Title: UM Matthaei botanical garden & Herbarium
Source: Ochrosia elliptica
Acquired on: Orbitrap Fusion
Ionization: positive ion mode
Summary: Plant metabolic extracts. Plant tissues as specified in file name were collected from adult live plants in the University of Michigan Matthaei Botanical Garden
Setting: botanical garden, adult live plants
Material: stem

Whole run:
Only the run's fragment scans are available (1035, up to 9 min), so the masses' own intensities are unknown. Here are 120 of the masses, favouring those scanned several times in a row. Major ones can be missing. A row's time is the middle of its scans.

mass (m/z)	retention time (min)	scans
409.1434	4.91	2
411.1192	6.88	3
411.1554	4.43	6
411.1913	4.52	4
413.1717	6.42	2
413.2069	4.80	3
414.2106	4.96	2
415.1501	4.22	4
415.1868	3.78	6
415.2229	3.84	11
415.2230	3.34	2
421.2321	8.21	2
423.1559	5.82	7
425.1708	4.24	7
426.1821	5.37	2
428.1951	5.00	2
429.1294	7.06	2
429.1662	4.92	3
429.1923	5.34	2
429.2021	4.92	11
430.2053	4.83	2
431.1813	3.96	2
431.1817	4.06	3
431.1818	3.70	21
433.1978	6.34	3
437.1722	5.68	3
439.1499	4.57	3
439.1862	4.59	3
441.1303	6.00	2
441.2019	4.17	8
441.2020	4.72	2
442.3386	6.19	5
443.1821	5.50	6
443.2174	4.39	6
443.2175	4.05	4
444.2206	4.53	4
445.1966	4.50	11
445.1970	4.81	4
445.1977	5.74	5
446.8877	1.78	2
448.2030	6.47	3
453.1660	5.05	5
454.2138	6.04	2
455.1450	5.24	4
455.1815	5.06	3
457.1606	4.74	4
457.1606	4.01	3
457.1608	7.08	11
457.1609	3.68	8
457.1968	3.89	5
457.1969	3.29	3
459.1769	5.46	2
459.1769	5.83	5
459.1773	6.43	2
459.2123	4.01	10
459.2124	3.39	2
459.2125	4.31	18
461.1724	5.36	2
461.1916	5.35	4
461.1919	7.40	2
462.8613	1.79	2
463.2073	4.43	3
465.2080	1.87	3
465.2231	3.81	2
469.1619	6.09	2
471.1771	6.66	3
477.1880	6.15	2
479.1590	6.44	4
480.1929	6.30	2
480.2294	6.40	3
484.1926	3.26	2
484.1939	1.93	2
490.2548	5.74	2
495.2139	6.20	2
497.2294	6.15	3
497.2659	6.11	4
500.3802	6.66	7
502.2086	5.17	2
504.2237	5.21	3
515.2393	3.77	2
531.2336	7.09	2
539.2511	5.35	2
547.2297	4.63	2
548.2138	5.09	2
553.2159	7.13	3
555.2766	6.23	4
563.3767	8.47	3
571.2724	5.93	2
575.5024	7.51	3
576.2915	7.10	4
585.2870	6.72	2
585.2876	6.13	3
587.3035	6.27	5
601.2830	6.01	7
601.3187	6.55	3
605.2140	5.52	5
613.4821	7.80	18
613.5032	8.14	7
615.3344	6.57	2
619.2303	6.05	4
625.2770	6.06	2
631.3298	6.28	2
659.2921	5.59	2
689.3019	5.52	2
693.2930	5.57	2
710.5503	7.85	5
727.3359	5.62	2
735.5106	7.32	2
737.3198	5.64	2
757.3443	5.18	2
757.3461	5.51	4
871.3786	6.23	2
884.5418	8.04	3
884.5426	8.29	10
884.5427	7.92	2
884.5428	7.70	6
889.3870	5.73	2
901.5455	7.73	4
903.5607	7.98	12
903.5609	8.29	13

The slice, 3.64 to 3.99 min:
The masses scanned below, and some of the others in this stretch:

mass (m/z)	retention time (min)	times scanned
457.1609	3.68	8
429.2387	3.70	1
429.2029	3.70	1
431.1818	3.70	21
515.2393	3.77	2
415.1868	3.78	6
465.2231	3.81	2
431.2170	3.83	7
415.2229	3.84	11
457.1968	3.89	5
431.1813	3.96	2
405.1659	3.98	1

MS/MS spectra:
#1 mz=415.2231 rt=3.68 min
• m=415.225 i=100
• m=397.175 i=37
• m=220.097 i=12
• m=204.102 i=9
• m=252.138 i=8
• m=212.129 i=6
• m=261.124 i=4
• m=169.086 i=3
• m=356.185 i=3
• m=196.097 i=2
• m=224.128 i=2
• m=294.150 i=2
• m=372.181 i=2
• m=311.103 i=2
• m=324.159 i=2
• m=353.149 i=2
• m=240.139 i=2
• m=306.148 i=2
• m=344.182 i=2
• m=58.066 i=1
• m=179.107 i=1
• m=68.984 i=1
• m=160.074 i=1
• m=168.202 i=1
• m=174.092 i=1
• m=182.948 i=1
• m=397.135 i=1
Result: Likely formula C23H30N2O5 ([M+H]+, ion C23H31N2O5+).

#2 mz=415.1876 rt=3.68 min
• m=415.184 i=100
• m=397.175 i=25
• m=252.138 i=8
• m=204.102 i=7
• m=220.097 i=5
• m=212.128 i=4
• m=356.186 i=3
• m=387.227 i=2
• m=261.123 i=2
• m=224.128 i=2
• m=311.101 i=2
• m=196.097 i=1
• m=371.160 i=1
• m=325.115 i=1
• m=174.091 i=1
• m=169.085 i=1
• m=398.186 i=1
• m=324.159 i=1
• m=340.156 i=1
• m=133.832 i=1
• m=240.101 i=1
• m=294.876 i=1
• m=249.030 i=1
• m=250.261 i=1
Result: Likely formula C22H26N2O6 ([M+H]+, ion C22H27N2O6+). Confidence 0.87.
Assigned peaks:
m/z 174.091 C11H12NO+
m/z 196.097 C10H14NO3+
m/z 204.102 C12H14NO2+
m/z 212.128 C11H18NO3+
m/z 220.097 C12H14NO3+
m/z 224.128 C12H18NO3+
m/z 240.101 C15H14NO2+
m/z 252.138 C17H18NO+
m/z 261.123 C14H17N2O3+
m/z 324.159 C20H22NO3+ loss of C2H5NO3
m/z 340.156 C20H22NO4+ loss of C2H5NO2
m/z 356.186 C21H26NO4+ loss of CHNO2
m/z 371.160 C20H23N2O5+ loss of C2H4O
m/z 397.175 C22H25N2O5+ loss of H2O
m/z 415.184 precursor

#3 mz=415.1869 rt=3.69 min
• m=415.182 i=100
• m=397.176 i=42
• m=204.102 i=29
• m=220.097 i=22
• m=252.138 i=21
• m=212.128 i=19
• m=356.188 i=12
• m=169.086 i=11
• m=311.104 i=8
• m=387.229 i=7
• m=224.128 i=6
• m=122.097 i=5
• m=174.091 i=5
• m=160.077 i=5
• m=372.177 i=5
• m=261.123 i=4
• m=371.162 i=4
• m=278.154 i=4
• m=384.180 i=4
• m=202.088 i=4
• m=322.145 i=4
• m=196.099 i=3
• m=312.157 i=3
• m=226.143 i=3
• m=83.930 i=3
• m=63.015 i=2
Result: Likely formula C22H26N2O6 ([M+H]+, ion C22H27N2O6+). Confidence 0.87.
Assigned peaks:
m/z 122.097 C8H12N+
m/z 169.086 C9H13O3+
m/z 174.091 C11H12NO+
m/z 204.102 C12H14NO2+
m/z 212.128 C11H18NO3+
m/z 220.097 C12H14NO3+
m/z 224.128 C12H18NO3+
m/z 226.143 C12H20NO3+
m/z 252.138 C17H18NO+
m/z 261.123 C14H17N2O3+
m/z 278.154 C19H20NO+
m/z 311.104 C17H15N2O4+
m/z 322.145 C20H20NO3+ loss of C2H7NO3
m/z 356.188 C21H26NO4+ loss of CHNO2
m/z 371.162 C20H23N2O5+ loss of C2H4O
m/z 397.176 C22H25N2O5+ loss of H2O
m/z 415.182 precursor

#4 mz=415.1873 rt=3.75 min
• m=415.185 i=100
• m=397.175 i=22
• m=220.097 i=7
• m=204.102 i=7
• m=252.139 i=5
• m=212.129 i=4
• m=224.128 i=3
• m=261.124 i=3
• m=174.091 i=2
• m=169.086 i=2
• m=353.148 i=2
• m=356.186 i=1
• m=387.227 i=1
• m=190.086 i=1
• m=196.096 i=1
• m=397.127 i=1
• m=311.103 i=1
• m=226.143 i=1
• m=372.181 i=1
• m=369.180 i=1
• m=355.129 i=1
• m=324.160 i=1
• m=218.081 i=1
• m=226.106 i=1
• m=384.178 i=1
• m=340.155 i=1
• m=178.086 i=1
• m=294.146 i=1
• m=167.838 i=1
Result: Likely formula C22H26N2O6 ([M+H]+, ion C22H27N2O6+). Confidence 0.88.
Assigned peaks:
m/z 169.086 C9H13O3+
m/z 174.091 C11H12NO+
m/z 190.086 C11H12NO2+
m/z 196.096 C10H14NO3+
m/z 204.102 C12H14NO2+
m/z 212.129 C11H18NO3+
m/z 220.097 C12H14NO3+
m/z 224.128 C12H18NO3+
m/z 226.143 C12H20NO3+
m/z 252.139 C17H18NO+
m/z 261.124 C14H17N2O3+
m/z 311.103 C17H15N2O4+
m/z 355.129 C19H19N2O5+ loss of C3H8O
m/z 356.186 C21H26NO4+ loss of CHNO2
m/z 369.180 C21H25N2O4+ loss of CH2O2
m/z 372.181 C21H26NO5+ loss of HNCO
m/z 397.175 C22H25N2O5+ loss of H2O
m/z 415.185 precursor

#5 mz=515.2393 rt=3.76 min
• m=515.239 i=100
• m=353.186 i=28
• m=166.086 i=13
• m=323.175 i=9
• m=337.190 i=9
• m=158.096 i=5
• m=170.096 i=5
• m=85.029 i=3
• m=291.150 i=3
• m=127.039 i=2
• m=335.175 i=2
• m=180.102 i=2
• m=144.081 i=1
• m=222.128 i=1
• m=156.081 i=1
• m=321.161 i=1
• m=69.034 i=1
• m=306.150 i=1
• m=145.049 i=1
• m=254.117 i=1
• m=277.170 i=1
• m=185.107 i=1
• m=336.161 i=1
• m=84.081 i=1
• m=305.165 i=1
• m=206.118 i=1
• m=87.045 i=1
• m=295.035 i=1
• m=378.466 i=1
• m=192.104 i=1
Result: [M+H]+ of C27H34N2O8; a weak lead is CC=C1CN2C3CC1C(COC1OC(CO)C(O)C(O)C1O)(C(=O)OC)C2Cc1c3[nH]c2ccccc12 or something close to it. Confidence 0.55.
Assigned peaks:
m/z 69.034 C4H5O+
m/z 85.029 C4H5O2+
m/z 127.039 C6H7O3+
m/z 144.081 C10H10N+
m/z 156.081 C11H10N+
m/z 158.096 C11H12N+
m/z 166.086 C9H12NO2+
m/z 170.096 C12H12N+
m/z 180.102 C10H14NO2+
m/z 222.128 C16H16N+
m/z 291.150 C19H19N2O+
m/z 306.150 C20H20NO2+
m/z 321.161 C20H21N2O2+
m/z 323.175 C20H23N2O2+
m/z 335.175 C21H23N2O2+
m/z 337.190 C21H25N2O2+
m/z 353.186 C21H25N2O3+
m/z 515.239 precursor

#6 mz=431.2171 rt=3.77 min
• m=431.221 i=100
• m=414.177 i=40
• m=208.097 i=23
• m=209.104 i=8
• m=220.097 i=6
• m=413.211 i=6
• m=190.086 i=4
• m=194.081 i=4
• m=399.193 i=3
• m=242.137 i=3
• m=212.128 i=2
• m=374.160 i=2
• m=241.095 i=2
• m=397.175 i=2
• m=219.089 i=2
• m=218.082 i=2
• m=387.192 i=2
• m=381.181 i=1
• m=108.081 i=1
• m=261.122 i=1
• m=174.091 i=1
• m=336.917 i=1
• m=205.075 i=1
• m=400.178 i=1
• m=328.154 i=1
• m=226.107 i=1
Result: Composition C23H31N2O6+; not identified further.

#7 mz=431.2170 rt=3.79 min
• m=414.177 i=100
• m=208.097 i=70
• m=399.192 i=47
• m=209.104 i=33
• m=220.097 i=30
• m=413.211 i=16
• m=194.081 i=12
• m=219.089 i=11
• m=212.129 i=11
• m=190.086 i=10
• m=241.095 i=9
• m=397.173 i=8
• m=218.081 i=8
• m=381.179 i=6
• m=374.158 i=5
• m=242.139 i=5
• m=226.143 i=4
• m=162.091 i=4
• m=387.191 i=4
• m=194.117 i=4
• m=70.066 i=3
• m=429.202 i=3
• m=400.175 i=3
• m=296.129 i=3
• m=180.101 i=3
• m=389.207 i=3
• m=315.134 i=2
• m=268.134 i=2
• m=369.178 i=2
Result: Neutral losses: CH4O to 399.192. Formula candidates: C23H31N2O6+, score 0.53. Top candidate: [M+H]+ of C23H30N2O6. If C23H31N2O6+: assigned product ions: 399.192 C22H27N2O5+, 381.179 C22H25N2O4+, 374.158 C20H24NO6+, 242.139 C12H20NO4+, 220.097 C12H14NO3+, 218.081 C12H12NO3+, 212.129 C11H18NO3+, 208.097 C11H14NO3+, 194.081 C10H12NO3+, 190.086 C11H12NO2+. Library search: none.

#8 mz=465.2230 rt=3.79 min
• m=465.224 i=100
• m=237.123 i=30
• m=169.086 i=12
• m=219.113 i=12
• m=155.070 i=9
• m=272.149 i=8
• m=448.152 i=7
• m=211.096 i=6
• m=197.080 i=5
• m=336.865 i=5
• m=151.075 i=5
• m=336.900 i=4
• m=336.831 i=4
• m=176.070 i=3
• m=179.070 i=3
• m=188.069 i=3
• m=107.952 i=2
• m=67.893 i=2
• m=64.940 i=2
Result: Ion formula probably C23H33N2O8+. This ion alone may not settle the call. Confidence 0.78.
Assigned peaks:
m/z 151.075 C9H11O2+
m/z 155.070 C8H11O3+
m/z 169.086 C9H13O3+
m/z 176.070 C10H10NO2+
m/z 179.070 C10H11O3+
m/z 197.080 C10H13O4+
m/z 211.096 C11H15O4+
m/z 219.113 C12H15N2O2+
m/z 237.123 C12H17N2O3+
m/z 272.149 C13H22NO5+
m/z 465.224 precursor

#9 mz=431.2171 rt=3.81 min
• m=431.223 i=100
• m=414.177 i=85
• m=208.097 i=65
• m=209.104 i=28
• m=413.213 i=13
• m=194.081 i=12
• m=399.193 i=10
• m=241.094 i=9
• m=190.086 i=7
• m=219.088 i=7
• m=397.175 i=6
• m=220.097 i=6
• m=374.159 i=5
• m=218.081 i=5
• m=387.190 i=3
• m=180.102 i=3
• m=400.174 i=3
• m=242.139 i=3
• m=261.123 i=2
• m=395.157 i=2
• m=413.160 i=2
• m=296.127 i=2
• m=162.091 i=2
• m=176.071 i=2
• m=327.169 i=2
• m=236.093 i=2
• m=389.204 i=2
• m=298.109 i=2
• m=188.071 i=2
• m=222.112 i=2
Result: Formula candidates: C23H31N2O6+, score 0.49. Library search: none.

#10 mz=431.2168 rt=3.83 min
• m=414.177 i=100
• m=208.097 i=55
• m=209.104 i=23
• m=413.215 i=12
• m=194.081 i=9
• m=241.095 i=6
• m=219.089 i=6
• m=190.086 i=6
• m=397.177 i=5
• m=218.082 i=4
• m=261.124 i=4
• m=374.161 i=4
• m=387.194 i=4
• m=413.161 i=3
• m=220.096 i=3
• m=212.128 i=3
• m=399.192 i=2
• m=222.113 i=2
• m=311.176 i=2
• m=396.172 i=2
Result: Composition C23H31N2O6+; not identified further.

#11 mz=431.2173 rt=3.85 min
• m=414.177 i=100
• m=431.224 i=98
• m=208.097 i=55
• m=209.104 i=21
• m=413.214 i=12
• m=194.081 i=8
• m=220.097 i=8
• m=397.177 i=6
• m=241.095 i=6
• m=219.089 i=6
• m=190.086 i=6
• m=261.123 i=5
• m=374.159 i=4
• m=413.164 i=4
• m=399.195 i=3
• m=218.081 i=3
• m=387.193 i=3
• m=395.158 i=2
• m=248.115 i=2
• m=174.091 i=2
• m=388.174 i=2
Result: Composition C23H31N2O6+; not identified further.

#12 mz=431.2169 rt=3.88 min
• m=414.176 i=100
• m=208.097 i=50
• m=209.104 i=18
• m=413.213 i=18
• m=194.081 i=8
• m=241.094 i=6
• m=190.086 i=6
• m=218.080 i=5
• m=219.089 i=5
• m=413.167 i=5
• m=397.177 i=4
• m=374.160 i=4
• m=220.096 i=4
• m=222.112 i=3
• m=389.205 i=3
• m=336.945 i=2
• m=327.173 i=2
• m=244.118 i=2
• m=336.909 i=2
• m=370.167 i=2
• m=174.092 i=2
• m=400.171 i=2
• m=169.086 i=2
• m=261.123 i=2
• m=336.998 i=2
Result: Composition C23H31N2O6+; not identified further.

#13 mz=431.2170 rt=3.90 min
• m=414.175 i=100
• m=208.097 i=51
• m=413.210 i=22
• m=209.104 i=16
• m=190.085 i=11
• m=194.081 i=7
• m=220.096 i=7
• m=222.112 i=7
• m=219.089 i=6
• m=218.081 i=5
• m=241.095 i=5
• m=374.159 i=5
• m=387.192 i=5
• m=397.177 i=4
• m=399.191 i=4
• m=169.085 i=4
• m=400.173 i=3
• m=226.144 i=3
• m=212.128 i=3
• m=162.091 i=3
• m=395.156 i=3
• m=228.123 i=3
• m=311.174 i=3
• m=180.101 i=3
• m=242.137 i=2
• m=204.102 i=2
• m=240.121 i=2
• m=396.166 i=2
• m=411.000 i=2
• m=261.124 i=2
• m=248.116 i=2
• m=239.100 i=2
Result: Composition C23H31N2O6+; not identified further.

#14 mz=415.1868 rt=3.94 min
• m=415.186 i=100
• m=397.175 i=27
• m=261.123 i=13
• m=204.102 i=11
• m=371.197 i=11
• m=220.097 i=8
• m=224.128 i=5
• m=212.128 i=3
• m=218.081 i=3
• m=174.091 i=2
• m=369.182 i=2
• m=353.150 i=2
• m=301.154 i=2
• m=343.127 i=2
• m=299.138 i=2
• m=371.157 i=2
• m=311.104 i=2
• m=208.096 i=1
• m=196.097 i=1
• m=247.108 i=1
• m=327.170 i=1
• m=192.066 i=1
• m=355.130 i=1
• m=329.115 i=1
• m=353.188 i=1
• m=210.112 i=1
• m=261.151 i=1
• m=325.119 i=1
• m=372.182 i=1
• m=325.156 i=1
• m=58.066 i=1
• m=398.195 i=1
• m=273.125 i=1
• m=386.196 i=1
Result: Likely formula C22H26N2O6 ([M+H]+, ion C22H27N2O6+). Confidence 0.98.
Chance of each structure for C22H26N2O6 [M+H]+:
0.22 COc1cc2c(cc1OC)C1(CCN3CC4C(C)OC=C(C(=O)O)C4CC31)C(=O)N2
0.07 COc1ccc2c(c1OC)NC(=O)C21CCN2CC3C(C)OC=C(C(=O)O)C3CC21 (in silico)
0.71 none of these
Assigned peaks:
m/z 174.091 C11H12NO+
m/z 196.097 C10H14NO3+
m/z 204.102 C12H14NO2+
m/z 208.096 C11H14NO3+
m/z 212.128 C11H18NO3+
m/z 218.081 C12H12NO3+
m/z 220.097 C12H14NO3+
m/z 224.128 C12H18NO3+
m/z 247.108 C13H15N2O3+
m/z 261.123 C14H17N2O3+
m/z 299.138 C17H19N2O3+
m/z 301.154 C17H21N2O3+
m/z 311.104 C17H15N2O4+
m/z 353.150 C20H21N2O4+ loss of C2H6O2
m/z 369.182 C21H25N2O4+ loss of CH2O2
m/z 371.197 C21H27N2O4+ loss of CO2
m/z 397.175 C22H25N2O5+ loss of H2O
m/z 415.186 precursor

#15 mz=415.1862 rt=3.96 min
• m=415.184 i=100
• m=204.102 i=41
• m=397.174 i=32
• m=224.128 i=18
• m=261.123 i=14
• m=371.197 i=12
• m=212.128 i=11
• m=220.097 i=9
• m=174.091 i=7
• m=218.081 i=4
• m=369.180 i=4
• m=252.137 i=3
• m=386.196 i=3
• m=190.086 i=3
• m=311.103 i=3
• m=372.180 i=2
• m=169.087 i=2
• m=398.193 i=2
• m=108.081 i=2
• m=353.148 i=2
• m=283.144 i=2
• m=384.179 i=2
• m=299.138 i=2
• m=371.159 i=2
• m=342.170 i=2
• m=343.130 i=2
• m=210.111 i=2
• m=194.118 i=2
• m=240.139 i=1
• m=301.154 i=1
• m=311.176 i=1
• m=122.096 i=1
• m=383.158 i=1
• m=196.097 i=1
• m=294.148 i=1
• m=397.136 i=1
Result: Neutral losses: CO2 to 371.197. Fragments with one fitting formula: 169.087 C9H13O3+, 108.081 C7H10N+. Formula: undetermined. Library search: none.

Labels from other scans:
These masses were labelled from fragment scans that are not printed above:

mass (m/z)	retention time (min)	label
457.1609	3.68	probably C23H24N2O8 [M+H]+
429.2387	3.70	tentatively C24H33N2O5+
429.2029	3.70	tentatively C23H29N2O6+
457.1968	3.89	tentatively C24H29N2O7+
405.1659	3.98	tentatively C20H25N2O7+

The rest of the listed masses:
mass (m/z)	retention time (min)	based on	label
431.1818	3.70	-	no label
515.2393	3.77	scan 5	tentatively CC=C1CN2C3CC1C(COC1OC(CO)C(O)C(O)C1O)(C(=O)OC)C2Cc1c3[nH]c2ccccc12 or an isomer, C27H34N2O8 [M+H]+
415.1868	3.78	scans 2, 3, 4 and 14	probably C22H26N2O6 [M+H]+
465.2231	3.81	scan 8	tentatively C23H33N2O8+
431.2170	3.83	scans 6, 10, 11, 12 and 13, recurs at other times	probably C23H31N2O6+ (perhaps background, or a peak's tail)
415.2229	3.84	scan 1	probably C23H30N2O5 [M+H]+
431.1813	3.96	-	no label